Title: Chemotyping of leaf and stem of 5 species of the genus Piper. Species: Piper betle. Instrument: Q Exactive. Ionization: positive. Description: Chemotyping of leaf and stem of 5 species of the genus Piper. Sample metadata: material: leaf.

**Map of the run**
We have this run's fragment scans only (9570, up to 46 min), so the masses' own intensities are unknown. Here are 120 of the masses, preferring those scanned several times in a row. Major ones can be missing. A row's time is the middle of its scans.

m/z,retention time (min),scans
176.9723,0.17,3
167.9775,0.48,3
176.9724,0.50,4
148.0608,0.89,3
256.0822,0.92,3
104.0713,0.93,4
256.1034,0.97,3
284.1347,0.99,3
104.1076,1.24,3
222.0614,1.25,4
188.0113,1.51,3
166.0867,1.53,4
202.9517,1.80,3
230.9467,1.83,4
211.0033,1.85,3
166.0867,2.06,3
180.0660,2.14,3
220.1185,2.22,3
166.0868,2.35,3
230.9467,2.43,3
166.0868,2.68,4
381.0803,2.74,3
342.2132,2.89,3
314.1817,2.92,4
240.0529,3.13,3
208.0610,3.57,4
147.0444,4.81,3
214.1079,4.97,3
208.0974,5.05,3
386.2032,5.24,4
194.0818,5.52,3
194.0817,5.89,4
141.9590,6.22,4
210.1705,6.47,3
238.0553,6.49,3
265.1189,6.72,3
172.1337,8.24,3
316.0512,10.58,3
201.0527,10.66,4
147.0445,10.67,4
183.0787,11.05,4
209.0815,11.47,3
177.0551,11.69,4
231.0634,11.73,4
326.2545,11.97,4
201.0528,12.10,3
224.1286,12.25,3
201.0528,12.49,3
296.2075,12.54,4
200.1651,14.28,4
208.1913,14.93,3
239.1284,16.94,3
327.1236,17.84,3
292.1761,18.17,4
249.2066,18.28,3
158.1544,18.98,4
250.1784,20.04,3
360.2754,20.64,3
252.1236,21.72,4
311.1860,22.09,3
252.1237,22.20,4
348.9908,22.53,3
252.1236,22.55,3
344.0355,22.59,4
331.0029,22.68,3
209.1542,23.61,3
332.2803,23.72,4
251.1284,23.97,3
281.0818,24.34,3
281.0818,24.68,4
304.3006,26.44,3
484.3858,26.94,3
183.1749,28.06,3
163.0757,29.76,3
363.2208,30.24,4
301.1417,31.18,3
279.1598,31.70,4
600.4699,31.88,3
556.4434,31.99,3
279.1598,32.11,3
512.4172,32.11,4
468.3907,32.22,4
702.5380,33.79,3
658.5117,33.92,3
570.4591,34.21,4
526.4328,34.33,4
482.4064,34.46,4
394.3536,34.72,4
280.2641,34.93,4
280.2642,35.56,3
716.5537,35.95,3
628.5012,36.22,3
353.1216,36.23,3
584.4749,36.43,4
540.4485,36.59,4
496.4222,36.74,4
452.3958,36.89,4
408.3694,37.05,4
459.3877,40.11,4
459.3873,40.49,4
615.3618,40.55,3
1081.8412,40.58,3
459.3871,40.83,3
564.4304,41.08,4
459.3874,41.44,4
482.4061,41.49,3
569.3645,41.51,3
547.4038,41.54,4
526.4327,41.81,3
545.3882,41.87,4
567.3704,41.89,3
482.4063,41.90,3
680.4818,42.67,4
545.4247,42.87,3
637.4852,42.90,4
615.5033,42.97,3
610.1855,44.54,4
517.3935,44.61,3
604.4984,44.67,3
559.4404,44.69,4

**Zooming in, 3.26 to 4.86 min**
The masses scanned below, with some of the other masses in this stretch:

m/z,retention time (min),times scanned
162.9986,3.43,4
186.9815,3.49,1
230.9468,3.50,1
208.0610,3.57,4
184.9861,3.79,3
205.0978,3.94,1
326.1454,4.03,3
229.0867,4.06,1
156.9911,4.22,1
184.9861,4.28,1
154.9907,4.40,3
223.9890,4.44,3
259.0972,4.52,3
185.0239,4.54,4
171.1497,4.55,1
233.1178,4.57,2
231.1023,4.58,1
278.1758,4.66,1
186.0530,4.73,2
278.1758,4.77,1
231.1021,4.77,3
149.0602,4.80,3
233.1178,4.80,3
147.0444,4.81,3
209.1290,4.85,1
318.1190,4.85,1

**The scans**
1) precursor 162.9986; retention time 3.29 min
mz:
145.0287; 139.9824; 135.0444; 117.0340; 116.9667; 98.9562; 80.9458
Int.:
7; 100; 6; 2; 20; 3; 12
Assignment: Likely inorganic or metal-containing ion.

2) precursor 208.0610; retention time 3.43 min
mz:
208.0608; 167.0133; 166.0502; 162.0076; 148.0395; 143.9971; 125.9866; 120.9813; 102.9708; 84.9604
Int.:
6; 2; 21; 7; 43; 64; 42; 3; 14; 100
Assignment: Likely calcium adduct ion: CaC4H14N3O4+.

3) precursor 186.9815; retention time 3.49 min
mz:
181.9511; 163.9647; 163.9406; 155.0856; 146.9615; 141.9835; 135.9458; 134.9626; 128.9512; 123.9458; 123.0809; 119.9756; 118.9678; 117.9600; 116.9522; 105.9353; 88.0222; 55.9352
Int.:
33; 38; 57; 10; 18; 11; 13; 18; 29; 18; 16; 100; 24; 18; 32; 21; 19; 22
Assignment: Likely inorganic or metal-containing ion.

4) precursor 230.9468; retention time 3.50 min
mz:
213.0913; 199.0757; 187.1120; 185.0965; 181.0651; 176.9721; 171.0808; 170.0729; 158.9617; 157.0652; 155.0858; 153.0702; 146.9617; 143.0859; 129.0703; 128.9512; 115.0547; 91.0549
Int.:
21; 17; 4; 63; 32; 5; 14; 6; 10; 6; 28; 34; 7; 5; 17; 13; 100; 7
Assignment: Likely inorganic or metal-containing ion. This scan alone may not settle the call.

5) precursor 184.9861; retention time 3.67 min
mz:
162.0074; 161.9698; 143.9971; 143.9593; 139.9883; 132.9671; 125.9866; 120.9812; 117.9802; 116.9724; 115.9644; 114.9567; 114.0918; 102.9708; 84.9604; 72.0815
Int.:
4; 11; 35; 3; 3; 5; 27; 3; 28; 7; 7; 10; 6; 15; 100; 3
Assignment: Likely inorganic or metal-containing ion.

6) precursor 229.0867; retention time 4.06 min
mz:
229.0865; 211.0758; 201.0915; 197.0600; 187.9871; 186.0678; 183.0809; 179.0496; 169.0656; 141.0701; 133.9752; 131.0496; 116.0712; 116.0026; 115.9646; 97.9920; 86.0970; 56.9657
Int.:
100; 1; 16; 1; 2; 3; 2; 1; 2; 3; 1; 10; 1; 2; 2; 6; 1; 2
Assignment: Likely Desmethoxyyangonin, COc1cc(C=Cc2ccccc2)oc(=O)c1 (C14H12O3, [M+H]+). Likely class: Kavalactones.
Assigned peaks:
- 131.0496 C9H7O+
- 141.0701 C11H9+
- 169.0656 C12H9O+
- 179.0496 C13H7O+
- 183.0809 C13H11O+
- 186.0678 C12H10O2+•
- 197.0600 C13H9O2+
- 201.0915 C13H13O2+
- 211.0758 C14H11O2+
- 229.0865 precursor
Candidates for C14H12O3 [M+H]+, with the chance of each:
- 0.73 Desmethoxyyangonin, COc1cc(C=Cc2ccccc2)oc(=O)c1
- 0.04 2-methoxy-6-[(E)-2-phenylethenyl]pyran-4-one, COc1cc(=O)cc(C=Cc2ccccc2)o1
- 0.23 something else

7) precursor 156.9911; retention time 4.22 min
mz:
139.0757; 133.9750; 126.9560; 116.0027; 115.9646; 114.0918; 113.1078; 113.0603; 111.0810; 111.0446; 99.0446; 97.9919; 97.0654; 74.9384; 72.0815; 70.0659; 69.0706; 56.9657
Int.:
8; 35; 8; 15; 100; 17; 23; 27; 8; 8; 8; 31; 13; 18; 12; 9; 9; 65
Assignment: Not annotated.

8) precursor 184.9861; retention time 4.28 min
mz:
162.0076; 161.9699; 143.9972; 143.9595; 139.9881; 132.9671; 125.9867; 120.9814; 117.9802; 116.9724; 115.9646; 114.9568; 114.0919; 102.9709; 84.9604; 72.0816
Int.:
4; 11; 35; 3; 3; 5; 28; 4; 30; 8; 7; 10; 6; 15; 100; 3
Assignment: Likely inorganic or metal-containing ion.

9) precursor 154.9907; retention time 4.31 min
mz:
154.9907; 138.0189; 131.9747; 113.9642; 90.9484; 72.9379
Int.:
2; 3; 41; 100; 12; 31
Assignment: Likely inorganic or metal-containing ion.

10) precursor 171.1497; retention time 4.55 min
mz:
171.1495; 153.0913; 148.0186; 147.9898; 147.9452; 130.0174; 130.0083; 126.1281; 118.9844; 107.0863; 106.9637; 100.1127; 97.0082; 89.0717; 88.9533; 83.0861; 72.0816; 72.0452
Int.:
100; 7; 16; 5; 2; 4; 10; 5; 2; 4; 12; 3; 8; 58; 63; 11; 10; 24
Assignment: Composition C9H19N2O+; not identified further.

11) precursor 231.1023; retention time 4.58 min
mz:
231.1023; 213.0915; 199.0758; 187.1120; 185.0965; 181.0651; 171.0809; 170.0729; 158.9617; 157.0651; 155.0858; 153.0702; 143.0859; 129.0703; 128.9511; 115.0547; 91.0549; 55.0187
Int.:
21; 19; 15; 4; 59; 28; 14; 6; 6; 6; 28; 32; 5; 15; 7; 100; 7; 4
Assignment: [M+H]+, C14H14O3, COC1=CC(=O)OC(C=Cc2ccccc2)C1, Kawain [level 2]. (Phenylpropanoids and polyketides > Kavalactones).
Assigned peaks:
- 55.0187 C3H3O+
- 91.0549 C7H7+ benzyl/tropylium
- 115.0547 C9H7+
- 129.0703 C10H9+
- 143.0859 C11H11+
- 153.0702 C12H9+
- 155.0858 C12H11+
- 157.0651 C11H9O+
- 171.0809 C12H11O+
- 181.0651 C13H9O+
- 185.0965 C13H13O+
- 187.1120 C13H15O+
- 199.0758 C13H11O2+
- 213.0915 C14H13O2+
- 231.1023 precursor

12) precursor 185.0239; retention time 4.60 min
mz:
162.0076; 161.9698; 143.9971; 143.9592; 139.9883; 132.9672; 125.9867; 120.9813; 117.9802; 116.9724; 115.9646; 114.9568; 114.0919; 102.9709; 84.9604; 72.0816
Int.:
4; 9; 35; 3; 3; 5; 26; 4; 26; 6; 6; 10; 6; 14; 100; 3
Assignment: Likely inorganic or metal-containing ion.

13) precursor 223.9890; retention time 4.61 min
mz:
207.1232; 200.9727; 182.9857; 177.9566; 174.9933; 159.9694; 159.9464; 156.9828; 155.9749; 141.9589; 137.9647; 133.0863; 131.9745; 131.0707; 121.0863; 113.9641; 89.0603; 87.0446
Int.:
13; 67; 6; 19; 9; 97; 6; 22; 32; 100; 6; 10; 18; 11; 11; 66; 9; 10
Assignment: Likely inorganic or metal-containing ion.

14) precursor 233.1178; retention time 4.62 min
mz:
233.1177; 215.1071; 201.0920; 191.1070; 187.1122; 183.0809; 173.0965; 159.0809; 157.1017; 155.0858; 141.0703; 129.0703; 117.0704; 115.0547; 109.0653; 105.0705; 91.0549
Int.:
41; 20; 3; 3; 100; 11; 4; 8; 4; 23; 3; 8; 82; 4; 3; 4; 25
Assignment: C14H16O3, seen as [M+H]+. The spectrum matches Dihydrokavain, COC1=CC(=O)OC(CCc2ccccc2)C1 (MSI level 2). (Kavalactones).
Assigned peaks:
- 91.0549 C7H7+ benzyl/tropylium
- 105.0705 C8H9+ from *CCc1ccccc1
- 109.0653 C7H9O+
- 115.0547 C9H7+
- 117.0704 C9H9+
- 129.0703 C10H9+
- 141.0703 C11H9+
- 155.0858 C12H11+
- 157.1017 C12H13+
- 159.0809 C11H11O+
- 173.0965 C12H13O+
- 183.0809 C13H11O+
- 187.1122 C13H15O+
- 191.1070 C12H15O2+
- 201.0920 C13H13O2+
- 215.1071 C14H15O2+
- 233.1177 precursor

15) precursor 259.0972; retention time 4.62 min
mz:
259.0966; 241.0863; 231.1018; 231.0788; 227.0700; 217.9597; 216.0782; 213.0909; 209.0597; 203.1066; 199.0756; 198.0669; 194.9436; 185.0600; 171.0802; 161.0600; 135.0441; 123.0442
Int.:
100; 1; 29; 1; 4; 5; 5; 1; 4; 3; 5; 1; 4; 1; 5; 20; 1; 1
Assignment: Level 2: Yangonin | C15H14O4 | [M+H]+ | COc1ccc(C=Cc2cc(OC)cc(=O)o2)cc1. Compound class: Phenylpropanoids and polyketides / Kavalactones.
Assigned peaks:
- 123.0442 C7H7O2+
- 135.0441 C8H7O2+
- 161.0600 C10H9O2+
- 171.0802 C12H11O+
- 185.0600 C12H9O2+
- 199.0756 C13H11O2+
- 203.1066 C13H15O2+
- 209.0597 C14H9O2+
- 213.0909 C14H13O2+
- 216.0782 C13H12O3+•
- 227.0700 C14H11O3+
- 231.1018 C14H15O3+
- 241.0863 C15H13O3+
- 259.0966 precursor

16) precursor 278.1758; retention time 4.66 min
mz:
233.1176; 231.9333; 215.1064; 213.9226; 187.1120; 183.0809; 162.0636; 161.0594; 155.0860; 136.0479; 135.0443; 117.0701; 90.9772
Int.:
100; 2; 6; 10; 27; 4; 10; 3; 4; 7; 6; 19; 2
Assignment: Composition C16H24NO3+; not identified further.
Assigned peaks:
- 117.0701 C9H9+
- 135.0443 C8H7O2+
- 183.0809 C13H11O+
- 187.1120 C13H15O+
- 215.1064 C14H15O2+
- 233.1176 C14H17O3+

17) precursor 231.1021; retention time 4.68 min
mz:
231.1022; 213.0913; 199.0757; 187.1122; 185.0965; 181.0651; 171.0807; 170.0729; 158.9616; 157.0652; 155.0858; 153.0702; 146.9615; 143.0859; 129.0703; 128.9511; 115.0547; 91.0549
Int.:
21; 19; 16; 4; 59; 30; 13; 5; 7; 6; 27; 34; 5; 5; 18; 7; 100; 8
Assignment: Kawain, C14H14O3, [M+H]+, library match (level 2). SMILES c1ccccc1C=CC1CC(OC)=CC(=O)O1. Compound class: Phenylpropanoids and polyketides > Kavalactones.
Assigned peaks:
- 91.0549 C7H7+ benzyl/tropylium
- 115.0547 C9H7+
- 129.0703 C10H9+
- 143.0859 C11H11+
- 153.0702 C12H9+
- 155.0858 C12H11+
- 157.0652 C11H9O+
- 171.0807 C12H11O+
- 181.0651 C13H9O+
- 185.0965 C13H13O+
- 187.1122 C13H15O+
- 199.0757 C13H11O2+
- 213.0913 C14H13O2+
- 231.1022 precursor

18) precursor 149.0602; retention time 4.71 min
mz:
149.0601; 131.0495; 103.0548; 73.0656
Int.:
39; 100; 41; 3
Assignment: Likely formula C9H8O2 ([M+H]+, ion C9H9O2+).
Assigned peaks:
- 103.0548 C8H7+
- 131.0495 C9H7O+
- 149.0601 precursor
Candidates for C9H8O2 [M+H]+, with the chance of each:
- 0.27 Cinnamic acid, O=C(O)C=Cc1ccccc1
- 0.73 something else

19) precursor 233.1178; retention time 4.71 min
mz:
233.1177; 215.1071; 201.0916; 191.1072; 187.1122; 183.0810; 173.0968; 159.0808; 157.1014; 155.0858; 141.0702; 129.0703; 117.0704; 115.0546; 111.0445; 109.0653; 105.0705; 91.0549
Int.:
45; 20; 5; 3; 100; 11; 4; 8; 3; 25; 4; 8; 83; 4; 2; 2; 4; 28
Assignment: Dihydrokavain, C14H16O3, [M+H]+, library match (level 2). SMILES COC1=CC(=O)OC(CCc2ccccc2)C1. (Phenylpropanoids and polyketides > Kavalactones).
Assigned peaks:
- 91.0549 C7H7+ benzyl/tropylium
- 105.0705 C8H9+ from *CCc1ccccc1
- 109.0653 C7H9O+
- 111.0445 C6H7O2+
- 115.0546 C9H7+
- 117.0704 C9H9+
- 129.0703 C10H9+
- 141.0702 C11H9+
- 155.0858 C12H11+
- 157.1014 C12H13+
- 159.0808 C11H11O+
- 173.0968 C12H13O+
- 183.0810 C13H11O+
- 187.1122 C13H15O+
- 191.1072 C12H15O2+
- 201.0916 C13H13O2+
- 215.1071 C14H15O2+
- 233.1177 precursor

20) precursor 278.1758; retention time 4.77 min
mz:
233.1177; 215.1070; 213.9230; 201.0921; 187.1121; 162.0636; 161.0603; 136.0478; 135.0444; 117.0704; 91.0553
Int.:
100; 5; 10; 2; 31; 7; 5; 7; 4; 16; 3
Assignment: Composition C16H24NO3+; not identified further.
Assigned peaks:
- 117.0704 C9H9+
- 135.0444 C8H7O2+
- 161.0603 C10H9O2+
- 187.1121 C13H15O+
- 215.1070 C14H15O2+
- 233.1177 C14H17O3+

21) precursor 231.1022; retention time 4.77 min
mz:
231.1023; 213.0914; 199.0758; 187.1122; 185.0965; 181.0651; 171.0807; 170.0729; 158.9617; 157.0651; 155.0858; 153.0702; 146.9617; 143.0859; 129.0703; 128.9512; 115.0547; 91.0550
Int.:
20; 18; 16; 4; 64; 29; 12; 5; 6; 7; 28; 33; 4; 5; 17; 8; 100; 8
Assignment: C14H14O3, seen as [M+H]+. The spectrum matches Kawain, COC1=CC(=O)OC(C=Cc2ccccc2)C1 (MSI level 2). (Phenylpropanoids and polyketides / Kavalactones).
Assigned peaks:
- 91.0550 C7H7+ benzyl/tropylium
- 115.0547 C9H7+
- 129.0703 C10H9+
- 143.0859 C11H11+
- 153.0702 C12H9+
- 155.0858 C12H11+
- 157.0651 C11H9O+
- 171.0807 C12H11O+
- 181.0651 C13H9O+
- 185.0965 C13H13O+
- 187.1122 C13H15O+
- 199.0758 C13H11O2+
- 213.0914 C14H13O2+
- 231.1023 precursor

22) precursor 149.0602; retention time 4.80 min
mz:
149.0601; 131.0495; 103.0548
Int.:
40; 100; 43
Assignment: Likely formula C9H8O2 ([M+H]+, ion C9H9O2+).
Assigned peaks:
- 103.0548 C8H7+
- 131.0495 C9H7O+
- 149.0601 precursor
Candidates for C9H8O2 [M+H]+, with the chance of each:
- 0.34 Cinnamic acid, O=C(O)C=Cc1ccccc1
- 0.66 something else

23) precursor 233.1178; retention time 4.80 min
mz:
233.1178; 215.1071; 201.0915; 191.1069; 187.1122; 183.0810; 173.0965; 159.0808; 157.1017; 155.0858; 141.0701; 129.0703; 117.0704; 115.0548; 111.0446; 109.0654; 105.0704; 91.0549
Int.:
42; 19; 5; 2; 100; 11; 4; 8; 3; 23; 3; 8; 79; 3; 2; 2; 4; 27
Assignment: C14H16O3, seen as [M+H]+. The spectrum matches Dihydrokavain, C1(=O)C=C(OC)CC(CCc2ccccc2)O1 (MSI level 2). (Phenylpropanoids and polyketides > Kavalactones).
Assigned peaks:
- 91.0549 C7H7+ benzyl/tropylium
- 105.0704 C8H9+ from *CCc1ccccc1
- 109.0654 C7H9O+
- 111.0446 C6H7O2+
- 115.0548 C9H7+
- 117.0704 C9H9+
- 129.0703 C10H9+
- 141.0701 C11H9+
- 155.0858 C12H11+
- 157.1017 C12H13+
- 159.0808 C11H11O+
- 173.0965 C12H13O+
- 183.0810 C13H11O+
- 187.1122 C13H15O+
- 191.1069 C12H15O2+
- 201.0915 C13H13O2+
- 215.1071 C14H15O2+
- 233.1178 precursor

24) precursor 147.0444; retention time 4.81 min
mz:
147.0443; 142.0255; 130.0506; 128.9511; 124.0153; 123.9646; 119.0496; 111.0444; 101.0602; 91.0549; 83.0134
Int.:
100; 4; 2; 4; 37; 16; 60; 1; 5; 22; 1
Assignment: Composition C9H7O2+; not identified further.
Assigned peaks:
- 91.0549 C7H7+
- 119.0496 C8H7O+
- 147.0443 precursor

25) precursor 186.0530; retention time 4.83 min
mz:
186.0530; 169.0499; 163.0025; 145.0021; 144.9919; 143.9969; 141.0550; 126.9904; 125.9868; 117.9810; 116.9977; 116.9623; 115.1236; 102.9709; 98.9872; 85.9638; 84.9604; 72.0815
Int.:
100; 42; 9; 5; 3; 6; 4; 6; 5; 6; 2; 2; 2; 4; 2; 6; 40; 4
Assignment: Composition C9H9NNaO2+; not identified further. Another ion of the same compound would help confirm this.

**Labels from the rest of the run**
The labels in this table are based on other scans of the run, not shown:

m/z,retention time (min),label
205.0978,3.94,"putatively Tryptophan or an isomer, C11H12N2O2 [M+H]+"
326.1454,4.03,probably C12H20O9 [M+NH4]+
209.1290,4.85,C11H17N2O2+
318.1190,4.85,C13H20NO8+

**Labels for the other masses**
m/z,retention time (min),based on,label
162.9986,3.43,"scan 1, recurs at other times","probably an inorganic or metal-containing ion (perhaps background, or a peak's tail)"
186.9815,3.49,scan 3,probably an inorganic or metal-containing ion
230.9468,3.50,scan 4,probably an inorganic or metal-containing ion
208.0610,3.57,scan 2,probably a calcium adduct ion
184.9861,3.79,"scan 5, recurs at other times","probably an inorganic or metal-containing ion (perhaps background, or a peak's tail)"
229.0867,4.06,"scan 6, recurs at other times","likely Desmethoxyyangonin, C14H12O3 [M+H]+ (perhaps background, or a peak's tail)"
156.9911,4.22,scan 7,unknown
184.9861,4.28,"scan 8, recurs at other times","probably an inorganic or metal-containing ion (perhaps background, or a peak's tail)"
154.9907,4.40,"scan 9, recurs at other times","probably an inorganic or metal-containing ion (perhaps background, or a peak's tail)"
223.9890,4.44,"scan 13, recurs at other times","probably an inorganic or metal-containing ion (perhaps background, or a peak's tail)"
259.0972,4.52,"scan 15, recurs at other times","putatively Yangonin, C15H14O4 [M+H]+ (perhaps background, or a peak's tail)"
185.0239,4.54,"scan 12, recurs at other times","probably an inorganic or metal-containing ion (perhaps background, or a peak's tail)"
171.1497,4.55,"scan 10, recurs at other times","probably C9H19N2O+ (perhaps background, or a peak's tail)"
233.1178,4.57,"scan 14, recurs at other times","putatively Dihydrokavain, C14H16O3 [M+H]+ (perhaps background, or a peak's tail)"
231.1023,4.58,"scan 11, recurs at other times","putatively Kawain, C14H14O3 [M+H]+ (perhaps background, or a peak's tail)"
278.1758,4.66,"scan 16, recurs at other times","C16H24NO3+ (perhaps background, or a peak's tail)"
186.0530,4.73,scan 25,probably C9H9NNaO2+
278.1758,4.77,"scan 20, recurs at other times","C16H24NO3+ (perhaps background, or a peak's tail)"
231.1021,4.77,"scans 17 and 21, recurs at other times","putatively Kawain, C14H14O3 [M+H]+ (perhaps background, or a peak's tail)"
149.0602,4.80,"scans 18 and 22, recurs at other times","probably C9H8O2 [M+H]+ (perhaps background, or a peak's tail)"
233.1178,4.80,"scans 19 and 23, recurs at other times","putatively Dihydrokavain, C14H16O3 [M+H]+ (perhaps background, or a peak's tail)"
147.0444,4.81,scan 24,C9H7O2+